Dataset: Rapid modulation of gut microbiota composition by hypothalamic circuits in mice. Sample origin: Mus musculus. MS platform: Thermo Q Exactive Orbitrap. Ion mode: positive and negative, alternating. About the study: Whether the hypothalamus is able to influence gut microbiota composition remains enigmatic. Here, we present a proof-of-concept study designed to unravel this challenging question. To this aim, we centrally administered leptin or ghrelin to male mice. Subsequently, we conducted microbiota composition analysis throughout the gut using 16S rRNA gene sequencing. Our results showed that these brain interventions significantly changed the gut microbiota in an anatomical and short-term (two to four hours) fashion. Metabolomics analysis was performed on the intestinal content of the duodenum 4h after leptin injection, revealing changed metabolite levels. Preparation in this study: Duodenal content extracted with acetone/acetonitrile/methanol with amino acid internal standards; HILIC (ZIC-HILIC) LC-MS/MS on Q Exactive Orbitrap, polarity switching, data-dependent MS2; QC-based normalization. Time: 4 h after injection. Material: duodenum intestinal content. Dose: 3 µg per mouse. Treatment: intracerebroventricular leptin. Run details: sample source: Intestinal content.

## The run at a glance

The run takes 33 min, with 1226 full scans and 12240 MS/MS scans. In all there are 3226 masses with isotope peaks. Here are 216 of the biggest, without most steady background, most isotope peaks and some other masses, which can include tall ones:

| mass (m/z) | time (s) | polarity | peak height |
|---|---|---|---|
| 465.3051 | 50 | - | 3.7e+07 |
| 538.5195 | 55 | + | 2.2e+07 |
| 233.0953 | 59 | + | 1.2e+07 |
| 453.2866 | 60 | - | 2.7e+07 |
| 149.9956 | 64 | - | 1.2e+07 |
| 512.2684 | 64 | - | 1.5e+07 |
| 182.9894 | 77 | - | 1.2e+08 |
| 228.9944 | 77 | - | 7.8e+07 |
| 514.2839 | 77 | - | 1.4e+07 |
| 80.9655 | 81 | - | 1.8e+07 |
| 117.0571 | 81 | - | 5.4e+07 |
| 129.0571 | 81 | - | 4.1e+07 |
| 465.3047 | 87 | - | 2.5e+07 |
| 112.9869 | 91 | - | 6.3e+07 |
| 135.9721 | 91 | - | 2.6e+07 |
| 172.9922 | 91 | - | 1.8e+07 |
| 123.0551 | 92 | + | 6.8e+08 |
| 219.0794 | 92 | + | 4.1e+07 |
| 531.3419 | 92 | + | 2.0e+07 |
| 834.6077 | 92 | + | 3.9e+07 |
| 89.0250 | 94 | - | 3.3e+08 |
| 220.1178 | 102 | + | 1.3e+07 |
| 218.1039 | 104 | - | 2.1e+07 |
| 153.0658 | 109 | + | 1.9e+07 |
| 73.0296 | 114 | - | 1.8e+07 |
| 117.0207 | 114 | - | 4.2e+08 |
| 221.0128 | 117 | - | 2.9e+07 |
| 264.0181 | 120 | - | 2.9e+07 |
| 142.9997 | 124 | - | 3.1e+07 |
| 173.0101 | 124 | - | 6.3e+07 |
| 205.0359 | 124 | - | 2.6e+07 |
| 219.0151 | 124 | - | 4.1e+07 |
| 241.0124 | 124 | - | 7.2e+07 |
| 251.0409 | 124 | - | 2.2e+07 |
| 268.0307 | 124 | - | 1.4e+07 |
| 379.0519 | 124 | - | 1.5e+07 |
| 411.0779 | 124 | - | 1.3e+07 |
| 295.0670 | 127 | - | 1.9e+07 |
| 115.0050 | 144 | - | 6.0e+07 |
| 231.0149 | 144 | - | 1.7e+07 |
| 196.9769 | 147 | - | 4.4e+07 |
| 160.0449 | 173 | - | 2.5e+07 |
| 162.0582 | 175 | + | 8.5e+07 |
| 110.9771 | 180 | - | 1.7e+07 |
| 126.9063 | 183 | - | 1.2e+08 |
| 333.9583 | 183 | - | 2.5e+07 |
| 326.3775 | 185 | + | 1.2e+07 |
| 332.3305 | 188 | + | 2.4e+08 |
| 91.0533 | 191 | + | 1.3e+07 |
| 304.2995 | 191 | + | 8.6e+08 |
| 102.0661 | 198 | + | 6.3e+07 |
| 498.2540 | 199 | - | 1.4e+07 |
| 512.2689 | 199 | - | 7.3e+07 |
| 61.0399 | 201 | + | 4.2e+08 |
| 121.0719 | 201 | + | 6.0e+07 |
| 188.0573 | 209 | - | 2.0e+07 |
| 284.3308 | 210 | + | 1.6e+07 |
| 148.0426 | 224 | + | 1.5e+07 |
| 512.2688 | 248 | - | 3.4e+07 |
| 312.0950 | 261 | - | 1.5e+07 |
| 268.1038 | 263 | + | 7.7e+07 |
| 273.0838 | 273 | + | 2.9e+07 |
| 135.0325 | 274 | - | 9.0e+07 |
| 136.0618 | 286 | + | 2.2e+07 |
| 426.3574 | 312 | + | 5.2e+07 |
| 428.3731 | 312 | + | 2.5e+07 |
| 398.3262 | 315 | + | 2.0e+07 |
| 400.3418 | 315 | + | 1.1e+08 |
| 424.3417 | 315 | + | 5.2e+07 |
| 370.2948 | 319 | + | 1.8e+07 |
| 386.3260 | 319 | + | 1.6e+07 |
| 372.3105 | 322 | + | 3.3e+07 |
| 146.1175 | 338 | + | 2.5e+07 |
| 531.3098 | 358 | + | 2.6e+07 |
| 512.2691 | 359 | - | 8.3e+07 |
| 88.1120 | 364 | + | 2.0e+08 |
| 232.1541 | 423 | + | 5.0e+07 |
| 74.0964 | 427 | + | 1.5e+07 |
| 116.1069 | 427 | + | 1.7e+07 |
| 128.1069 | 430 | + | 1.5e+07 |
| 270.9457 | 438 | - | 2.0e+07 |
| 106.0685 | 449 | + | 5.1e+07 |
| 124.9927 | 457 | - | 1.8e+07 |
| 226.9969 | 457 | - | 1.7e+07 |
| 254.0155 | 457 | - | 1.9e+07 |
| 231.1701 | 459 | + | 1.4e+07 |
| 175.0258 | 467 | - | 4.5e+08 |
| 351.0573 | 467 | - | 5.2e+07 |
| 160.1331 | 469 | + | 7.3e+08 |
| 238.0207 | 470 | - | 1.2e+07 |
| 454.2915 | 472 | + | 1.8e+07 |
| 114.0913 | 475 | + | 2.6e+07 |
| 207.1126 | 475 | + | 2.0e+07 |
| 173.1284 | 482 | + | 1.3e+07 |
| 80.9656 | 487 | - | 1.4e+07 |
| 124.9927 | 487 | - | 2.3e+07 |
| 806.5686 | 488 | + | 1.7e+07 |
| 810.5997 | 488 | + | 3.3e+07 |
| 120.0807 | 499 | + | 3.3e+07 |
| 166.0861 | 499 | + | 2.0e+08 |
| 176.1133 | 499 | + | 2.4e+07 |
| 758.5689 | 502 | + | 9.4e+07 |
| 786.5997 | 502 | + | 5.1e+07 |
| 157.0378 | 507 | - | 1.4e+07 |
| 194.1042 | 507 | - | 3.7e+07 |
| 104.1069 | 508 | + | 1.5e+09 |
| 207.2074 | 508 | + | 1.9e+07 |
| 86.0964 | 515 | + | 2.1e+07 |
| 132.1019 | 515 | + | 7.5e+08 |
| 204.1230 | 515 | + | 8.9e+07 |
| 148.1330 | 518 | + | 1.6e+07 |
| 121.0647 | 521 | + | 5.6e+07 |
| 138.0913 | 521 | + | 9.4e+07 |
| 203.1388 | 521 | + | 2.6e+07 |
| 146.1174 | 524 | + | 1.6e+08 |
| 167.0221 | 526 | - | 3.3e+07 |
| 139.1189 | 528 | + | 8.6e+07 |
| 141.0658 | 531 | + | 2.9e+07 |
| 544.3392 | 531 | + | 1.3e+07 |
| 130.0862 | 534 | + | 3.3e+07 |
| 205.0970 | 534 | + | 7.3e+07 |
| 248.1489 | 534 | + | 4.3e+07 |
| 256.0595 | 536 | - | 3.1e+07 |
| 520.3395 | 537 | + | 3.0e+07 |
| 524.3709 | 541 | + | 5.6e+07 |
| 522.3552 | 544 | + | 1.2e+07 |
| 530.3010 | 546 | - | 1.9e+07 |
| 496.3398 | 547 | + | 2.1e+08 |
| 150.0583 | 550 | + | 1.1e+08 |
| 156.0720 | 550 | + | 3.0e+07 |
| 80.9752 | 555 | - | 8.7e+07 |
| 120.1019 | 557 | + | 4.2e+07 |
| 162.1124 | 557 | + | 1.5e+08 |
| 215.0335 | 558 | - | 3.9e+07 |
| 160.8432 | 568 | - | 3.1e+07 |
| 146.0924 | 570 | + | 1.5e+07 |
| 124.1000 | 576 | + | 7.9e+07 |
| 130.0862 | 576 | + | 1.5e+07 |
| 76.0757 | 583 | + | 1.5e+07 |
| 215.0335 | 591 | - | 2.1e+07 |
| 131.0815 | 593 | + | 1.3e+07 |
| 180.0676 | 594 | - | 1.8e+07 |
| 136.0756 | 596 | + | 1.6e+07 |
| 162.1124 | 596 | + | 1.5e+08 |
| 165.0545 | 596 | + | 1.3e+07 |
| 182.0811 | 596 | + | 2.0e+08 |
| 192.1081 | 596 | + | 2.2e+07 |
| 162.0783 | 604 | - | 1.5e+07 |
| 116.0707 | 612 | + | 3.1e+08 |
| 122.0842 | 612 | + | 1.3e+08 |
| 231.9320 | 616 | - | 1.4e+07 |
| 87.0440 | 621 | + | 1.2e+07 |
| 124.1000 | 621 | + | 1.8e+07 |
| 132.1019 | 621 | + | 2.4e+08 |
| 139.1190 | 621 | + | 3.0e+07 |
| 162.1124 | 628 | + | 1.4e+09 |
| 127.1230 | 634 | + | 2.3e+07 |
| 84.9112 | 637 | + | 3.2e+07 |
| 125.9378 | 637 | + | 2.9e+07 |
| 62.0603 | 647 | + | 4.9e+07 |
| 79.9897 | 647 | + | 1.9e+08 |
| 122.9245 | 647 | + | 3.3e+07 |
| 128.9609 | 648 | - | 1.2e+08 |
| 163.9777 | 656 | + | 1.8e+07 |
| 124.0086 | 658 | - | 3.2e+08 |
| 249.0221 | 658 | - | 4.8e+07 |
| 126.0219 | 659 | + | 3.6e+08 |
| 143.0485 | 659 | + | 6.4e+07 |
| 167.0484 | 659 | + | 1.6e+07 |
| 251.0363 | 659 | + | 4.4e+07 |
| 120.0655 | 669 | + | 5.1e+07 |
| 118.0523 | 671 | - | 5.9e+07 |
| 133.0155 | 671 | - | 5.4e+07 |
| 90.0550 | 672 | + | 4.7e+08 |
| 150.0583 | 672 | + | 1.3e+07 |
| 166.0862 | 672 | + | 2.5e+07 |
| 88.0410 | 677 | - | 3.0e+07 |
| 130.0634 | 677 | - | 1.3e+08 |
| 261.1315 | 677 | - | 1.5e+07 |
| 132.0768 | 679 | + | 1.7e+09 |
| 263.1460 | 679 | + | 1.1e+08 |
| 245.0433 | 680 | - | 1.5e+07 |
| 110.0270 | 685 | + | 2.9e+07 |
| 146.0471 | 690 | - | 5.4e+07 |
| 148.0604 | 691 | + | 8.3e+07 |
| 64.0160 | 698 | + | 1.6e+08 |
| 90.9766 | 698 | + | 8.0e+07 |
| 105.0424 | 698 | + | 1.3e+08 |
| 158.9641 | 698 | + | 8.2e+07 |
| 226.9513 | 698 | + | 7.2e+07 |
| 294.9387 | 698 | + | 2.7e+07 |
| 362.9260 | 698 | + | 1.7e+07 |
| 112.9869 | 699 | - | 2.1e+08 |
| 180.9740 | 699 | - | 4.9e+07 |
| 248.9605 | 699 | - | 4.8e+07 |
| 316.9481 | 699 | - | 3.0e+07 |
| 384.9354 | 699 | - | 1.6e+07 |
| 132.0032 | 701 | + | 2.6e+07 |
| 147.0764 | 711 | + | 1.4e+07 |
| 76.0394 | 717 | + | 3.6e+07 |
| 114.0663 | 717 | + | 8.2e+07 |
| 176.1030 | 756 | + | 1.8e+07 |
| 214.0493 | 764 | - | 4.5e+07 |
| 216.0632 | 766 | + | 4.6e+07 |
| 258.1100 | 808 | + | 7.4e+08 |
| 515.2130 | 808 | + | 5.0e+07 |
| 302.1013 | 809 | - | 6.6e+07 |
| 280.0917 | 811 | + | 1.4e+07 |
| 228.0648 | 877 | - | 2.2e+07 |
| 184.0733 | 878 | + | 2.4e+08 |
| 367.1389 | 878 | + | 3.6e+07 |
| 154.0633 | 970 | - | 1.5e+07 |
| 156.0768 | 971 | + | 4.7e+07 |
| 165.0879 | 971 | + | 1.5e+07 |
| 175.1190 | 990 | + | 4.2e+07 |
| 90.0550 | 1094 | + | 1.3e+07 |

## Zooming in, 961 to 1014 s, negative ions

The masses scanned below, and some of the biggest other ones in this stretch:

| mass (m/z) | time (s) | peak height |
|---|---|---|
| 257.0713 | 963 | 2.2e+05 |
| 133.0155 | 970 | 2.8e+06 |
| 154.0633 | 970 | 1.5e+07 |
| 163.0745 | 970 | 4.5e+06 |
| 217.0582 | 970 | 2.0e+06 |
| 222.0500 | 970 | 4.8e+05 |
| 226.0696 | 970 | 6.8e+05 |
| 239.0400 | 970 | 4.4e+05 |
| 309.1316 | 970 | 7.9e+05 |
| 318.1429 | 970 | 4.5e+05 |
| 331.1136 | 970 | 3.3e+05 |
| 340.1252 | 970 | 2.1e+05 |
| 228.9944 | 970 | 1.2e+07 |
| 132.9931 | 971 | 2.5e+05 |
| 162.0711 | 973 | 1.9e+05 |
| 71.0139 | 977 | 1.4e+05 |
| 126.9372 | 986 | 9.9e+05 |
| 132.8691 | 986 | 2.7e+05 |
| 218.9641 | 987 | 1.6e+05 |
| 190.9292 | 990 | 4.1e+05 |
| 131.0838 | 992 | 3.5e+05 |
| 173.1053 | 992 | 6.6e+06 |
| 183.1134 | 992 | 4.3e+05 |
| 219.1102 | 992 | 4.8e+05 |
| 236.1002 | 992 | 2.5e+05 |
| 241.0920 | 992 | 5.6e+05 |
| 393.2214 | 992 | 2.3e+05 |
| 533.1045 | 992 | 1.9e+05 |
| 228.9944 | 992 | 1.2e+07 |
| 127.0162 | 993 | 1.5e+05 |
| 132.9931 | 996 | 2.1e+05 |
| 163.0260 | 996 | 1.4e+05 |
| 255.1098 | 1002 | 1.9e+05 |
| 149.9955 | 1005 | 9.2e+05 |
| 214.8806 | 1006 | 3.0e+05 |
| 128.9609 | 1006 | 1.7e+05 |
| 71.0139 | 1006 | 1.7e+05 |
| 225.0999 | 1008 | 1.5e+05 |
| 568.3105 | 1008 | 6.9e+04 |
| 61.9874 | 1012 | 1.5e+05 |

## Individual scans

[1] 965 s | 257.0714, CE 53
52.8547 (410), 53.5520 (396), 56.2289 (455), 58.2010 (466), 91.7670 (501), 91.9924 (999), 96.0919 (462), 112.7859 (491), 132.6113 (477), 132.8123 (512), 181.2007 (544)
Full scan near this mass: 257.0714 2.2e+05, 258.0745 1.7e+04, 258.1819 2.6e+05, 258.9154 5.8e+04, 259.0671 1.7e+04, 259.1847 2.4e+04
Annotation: Tentative composition C9H13N4O3S-. Much of the strong signal is not assigned to this ion.

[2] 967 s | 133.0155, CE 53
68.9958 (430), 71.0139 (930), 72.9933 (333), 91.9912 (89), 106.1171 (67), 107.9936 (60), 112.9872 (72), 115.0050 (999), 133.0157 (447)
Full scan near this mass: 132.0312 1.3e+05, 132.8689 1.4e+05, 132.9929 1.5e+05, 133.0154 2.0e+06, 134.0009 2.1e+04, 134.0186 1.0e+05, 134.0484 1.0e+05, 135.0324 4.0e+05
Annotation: Tentative composition C5HN4O-. This scan alone may not settle the call.

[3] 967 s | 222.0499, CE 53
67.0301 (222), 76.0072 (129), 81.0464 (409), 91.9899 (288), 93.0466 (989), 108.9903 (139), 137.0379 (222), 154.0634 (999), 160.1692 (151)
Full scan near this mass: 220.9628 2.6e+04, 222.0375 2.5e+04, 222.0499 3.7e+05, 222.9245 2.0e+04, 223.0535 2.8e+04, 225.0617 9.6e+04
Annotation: By mass alone: 81.0464 C4H5N2-, 67.0301 C3H3N2-.

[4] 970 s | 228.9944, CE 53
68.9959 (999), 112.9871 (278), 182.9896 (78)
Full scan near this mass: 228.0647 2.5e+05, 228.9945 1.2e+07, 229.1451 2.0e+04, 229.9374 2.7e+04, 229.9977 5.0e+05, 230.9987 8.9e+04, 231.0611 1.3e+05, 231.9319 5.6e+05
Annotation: Tentative composition C4H3F6O4-. Estimated probability 0.84.
Assigned peaks:
68.9959 = CF3- loss of C3H3F3O4
182.9896 = C3HF6O2- loss of CH2O2

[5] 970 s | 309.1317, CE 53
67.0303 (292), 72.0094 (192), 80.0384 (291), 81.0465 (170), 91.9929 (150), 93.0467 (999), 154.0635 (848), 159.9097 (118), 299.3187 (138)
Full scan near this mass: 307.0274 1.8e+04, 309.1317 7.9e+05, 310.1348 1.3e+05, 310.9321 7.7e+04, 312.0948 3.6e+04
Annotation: Tentative composition C12H17N6O4-. Estimated probability 0.84.
Assigned peaks:
67.0303 = C3H3N2-
72.0094 = C2H2NO2-
80.0384 = C4H4N2-•
81.0465 = C4H5N2-
93.0467 = C5H5N2-
154.0635 = C8H10O3-•

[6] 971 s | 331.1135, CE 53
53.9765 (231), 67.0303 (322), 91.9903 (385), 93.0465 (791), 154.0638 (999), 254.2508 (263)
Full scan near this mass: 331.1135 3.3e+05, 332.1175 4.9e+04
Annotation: Tentative composition C12H16N6NaO4-. Another ion of the same compound would help confirm this. Estimated probability 0.82.
Assigned peaks:
67.0303 = C3H3N2-
93.0465 = C5H5N2-
154.0638 = C9H9NNa- loss of C3H7N5O4

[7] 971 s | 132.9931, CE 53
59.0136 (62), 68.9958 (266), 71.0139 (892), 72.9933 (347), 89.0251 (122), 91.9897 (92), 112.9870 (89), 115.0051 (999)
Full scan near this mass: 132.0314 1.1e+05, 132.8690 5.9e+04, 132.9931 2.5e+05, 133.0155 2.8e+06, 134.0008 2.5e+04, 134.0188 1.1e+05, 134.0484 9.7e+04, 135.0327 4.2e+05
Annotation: By mass alone: 71.0139 C3H3O2-, 59.0136 C2H3O2-. The spectrum may be mixed.

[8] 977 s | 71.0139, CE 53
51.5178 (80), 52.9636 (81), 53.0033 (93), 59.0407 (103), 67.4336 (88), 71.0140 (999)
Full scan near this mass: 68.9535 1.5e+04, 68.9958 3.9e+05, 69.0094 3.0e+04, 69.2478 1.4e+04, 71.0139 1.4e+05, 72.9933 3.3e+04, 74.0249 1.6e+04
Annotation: Tentative composition C3H3O2-.

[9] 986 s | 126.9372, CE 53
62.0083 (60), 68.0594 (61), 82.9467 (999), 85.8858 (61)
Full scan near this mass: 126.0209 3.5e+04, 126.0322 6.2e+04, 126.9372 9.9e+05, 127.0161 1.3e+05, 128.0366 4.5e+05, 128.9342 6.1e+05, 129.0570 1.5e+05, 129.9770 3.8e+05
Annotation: Reads as inorganic or metal-containing ion. Estimated probability 0.65.

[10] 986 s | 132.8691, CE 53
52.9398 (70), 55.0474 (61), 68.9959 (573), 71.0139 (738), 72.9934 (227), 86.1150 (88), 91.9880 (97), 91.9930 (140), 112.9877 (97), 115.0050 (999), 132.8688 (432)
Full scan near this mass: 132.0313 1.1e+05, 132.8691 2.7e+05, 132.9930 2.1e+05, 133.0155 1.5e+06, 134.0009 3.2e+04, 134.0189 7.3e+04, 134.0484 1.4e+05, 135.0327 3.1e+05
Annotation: Unknown. The spectrum may be mixed.

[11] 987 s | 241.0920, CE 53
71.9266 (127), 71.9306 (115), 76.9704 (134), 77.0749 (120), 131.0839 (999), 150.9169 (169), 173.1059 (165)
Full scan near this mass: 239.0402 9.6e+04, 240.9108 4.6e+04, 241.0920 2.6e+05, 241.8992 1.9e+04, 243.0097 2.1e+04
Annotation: Tentative composition C7H14N4NaO4-. Another ion of the same compound would help confirm this.

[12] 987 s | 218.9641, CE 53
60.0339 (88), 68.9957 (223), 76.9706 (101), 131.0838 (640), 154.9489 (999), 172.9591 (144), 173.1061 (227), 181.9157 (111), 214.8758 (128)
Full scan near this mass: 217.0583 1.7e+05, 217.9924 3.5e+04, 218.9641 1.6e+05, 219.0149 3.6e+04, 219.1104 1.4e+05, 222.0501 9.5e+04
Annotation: Tentative composition C3H7O7S2-. This scan alone may not settle the call. Much of the strong signal is not assigned to this ion. The spectrum may be mixed.

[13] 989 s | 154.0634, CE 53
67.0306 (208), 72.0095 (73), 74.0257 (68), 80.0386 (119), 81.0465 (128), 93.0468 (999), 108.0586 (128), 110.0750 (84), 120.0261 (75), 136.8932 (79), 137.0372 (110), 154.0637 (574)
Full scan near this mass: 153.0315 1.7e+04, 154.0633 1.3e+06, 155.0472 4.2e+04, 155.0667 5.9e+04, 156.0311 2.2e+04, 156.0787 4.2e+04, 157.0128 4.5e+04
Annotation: Losses from the precursor: NH3 to 137.0372, CH2O2 to 108.0586. By mass alone: 72.0095 C2H2NO2-, 67.0306 C3H3N2-.

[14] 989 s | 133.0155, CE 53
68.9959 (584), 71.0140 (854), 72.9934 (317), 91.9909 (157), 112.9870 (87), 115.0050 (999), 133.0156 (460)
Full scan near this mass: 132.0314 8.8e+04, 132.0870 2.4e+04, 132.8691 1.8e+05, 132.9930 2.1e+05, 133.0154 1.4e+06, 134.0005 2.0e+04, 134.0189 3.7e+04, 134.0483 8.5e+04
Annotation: Tentative composition C5HN4O-. This scan alone may not settle the call.

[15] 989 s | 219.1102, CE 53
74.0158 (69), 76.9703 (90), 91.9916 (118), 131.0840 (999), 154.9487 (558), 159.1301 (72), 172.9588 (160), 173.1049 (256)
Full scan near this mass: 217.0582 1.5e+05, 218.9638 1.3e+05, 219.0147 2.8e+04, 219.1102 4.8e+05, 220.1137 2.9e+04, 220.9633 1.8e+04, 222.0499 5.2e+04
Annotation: Tentative composition C7H15N4O4-.

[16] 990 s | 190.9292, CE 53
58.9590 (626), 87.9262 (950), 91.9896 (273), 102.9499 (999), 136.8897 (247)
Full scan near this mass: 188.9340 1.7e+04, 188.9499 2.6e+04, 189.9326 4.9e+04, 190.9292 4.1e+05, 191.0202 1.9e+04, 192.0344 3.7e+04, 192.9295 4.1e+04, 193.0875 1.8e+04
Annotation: Reads as inorganic or metal-containing ion. Estimated probability 0.80.

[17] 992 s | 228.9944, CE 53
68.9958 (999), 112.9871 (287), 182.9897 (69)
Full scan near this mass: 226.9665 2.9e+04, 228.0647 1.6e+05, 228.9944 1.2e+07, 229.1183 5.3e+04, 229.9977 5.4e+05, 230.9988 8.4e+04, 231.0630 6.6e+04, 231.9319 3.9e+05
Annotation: Tentative composition C4H3F6O4-. Estimated probability 0.84.
Assigned peaks:
68.9958 = CF3- loss of C3H3F3O4
182.9897 = C3HF6O2- loss of CH2O2

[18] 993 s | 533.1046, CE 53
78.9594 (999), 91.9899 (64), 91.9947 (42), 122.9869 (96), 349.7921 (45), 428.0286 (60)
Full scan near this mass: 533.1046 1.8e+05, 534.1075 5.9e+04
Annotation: Reads as inorganic or metal-containing ion. Estimated probability 0.80.

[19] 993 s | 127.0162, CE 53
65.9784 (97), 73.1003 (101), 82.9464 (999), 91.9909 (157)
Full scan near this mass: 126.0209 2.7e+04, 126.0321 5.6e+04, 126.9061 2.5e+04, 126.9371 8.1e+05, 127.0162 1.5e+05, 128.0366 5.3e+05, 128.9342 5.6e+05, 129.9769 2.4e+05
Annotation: Reads as inorganic or metal-containing ion. Estimated probability 0.65. The spectrum may be mixed.

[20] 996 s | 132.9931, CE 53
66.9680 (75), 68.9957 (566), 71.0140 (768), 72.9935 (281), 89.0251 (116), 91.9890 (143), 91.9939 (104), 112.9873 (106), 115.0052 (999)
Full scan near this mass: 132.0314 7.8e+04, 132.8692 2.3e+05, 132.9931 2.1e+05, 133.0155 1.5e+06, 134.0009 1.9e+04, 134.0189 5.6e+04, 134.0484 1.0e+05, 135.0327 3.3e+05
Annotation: By mass alone: 71.0140 C3H3O2-. The spectrum may be mixed.

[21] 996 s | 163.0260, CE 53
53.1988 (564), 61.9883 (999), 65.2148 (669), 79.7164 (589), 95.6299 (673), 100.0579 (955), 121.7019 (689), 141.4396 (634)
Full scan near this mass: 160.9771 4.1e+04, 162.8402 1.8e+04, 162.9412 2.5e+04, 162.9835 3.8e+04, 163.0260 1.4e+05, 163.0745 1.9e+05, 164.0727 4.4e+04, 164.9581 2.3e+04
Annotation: Tentative composition C6H3N4O2-. This scan alone may not settle the call. Much of the strong signal is not assigned to this ion. The spectrum may be mixed.

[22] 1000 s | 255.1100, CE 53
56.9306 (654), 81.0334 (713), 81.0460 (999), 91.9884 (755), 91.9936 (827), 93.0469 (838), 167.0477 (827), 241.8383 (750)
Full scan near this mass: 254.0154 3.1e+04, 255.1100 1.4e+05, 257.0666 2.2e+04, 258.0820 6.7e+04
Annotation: Tentative composition C10H15N4O4-.

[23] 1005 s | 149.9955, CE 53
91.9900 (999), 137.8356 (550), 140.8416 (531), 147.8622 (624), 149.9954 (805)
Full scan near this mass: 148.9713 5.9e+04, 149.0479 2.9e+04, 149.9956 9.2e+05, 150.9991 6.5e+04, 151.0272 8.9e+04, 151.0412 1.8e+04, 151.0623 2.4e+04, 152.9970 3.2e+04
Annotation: Reads as inorganic or metal-containing ion. Estimated probability 0.65.

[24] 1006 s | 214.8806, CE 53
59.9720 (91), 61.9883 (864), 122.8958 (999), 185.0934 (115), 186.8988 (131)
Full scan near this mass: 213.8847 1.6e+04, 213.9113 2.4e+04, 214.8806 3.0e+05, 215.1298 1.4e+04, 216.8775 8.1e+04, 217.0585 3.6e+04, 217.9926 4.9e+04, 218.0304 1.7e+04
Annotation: Reads as inorganic or metal-containing ion. Estimated probability 0.80.

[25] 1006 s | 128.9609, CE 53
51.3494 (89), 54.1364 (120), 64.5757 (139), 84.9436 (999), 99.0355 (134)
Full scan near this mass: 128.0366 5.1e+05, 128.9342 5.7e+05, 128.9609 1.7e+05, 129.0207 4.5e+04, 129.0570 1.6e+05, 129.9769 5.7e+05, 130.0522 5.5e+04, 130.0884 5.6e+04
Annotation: Reads as inorganic or metal-containing ion. This scan alone may not settle the call. Estimated probability 0.78. The spectrum may be mixed.

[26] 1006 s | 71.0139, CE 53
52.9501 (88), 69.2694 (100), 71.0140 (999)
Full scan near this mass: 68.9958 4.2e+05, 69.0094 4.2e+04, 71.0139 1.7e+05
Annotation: The ion is C3H3O2-. This scan alone may not settle the call.

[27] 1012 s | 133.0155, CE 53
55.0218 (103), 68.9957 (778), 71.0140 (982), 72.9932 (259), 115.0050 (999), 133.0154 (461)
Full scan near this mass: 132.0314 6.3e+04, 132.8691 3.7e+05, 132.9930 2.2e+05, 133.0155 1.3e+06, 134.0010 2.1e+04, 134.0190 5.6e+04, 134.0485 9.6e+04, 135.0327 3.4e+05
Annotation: Tentative composition C5HN4O-. This scan alone may not settle the call.

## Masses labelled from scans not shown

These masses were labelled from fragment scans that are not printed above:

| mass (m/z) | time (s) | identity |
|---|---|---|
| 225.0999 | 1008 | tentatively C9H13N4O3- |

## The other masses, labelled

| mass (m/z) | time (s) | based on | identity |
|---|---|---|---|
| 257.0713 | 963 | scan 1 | tentatively C9H13N4O3S- (the spectrum may be mixed) |
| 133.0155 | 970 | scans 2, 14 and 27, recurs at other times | tentatively C5HN4O- (perhaps background, or a peak's tail) |
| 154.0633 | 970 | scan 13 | unknown |
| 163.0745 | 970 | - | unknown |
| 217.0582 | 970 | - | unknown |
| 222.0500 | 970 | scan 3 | unknown |
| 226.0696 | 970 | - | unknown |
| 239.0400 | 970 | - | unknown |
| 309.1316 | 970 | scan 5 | tentatively C12H17N6O4- |
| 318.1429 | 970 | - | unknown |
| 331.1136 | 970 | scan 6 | tentatively C12H16N6NaO4- |
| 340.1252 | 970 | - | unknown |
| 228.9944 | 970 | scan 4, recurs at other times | tentatively C4H3F6O4- (perhaps background, or a peak's tail) |
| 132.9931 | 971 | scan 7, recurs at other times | unknown (perhaps background, or a peak's tail) |
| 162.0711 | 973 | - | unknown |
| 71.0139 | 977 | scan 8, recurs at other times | tentatively C3H3O2- (perhaps background, or a peak's tail) |
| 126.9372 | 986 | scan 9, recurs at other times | probably an inorganic or metal-containing ion (perhaps background, or a peak's tail) |
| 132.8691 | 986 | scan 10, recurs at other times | unknown (perhaps background, or a peak's tail) |
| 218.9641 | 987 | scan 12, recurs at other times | tentatively C3H7O7S2- (the spectrum may be mixed) (perhaps background, or a peak's tail) |
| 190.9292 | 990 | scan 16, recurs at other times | probably an inorganic or metal-containing ion (perhaps background, or a peak's tail) |
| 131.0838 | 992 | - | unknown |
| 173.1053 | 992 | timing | probably [M-H]- of the molecule that gives 219.1102 (tentatively C6H14N4O2) |
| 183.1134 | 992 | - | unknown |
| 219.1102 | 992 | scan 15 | tentatively C7H15N4O4-, which with 173.1053, 236.1002 and 241.0920 fits [M+HCOO]- of C6H14N4O2 |
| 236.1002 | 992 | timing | probably [M+NO3]- of the molecule that gives 219.1102 (tentatively C6H14N4O2) |
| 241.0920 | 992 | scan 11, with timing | probably [M-H+HCOONa]- of the molecule that gives 219.1102 (tentatively C6H14N4O2) |
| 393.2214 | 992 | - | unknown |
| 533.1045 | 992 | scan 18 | probably an inorganic or metal-containing ion |
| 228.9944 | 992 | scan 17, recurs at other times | tentatively C4H3F6O4- (perhaps background, or a peak's tail) |
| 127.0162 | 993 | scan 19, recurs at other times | probably an inorganic or metal-containing ion (perhaps background, or a peak's tail) |
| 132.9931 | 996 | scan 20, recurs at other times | unknown (perhaps background, or a peak's tail) |
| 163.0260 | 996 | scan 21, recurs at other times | tentatively C6H3N4O2- (the spectrum may be mixed) (perhaps background, or a peak's tail) |
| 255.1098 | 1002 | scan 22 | tentatively C10H15N4O4- |
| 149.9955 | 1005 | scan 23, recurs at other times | probably an inorganic or metal-containing ion (perhaps background, or a peak's tail) |
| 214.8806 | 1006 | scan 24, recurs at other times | probably an inorganic or metal-containing ion (perhaps background, or a peak's tail) |
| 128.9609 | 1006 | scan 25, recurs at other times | probably an inorganic or metal-containing ion (perhaps background, or a peak's tail) |
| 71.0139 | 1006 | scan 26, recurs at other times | probably C3H3O2- (perhaps background, or a peak's tail) |
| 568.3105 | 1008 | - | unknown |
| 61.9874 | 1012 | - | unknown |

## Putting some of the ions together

- At 992 s, 4 masses probably come from one molecule, C6H14N4O2: 219.1102 [M+HCOO]-, 173.1053 [M-H]-, 236.1002 [M+NO3]- and 241.0920 [M-H+HCOONa]-.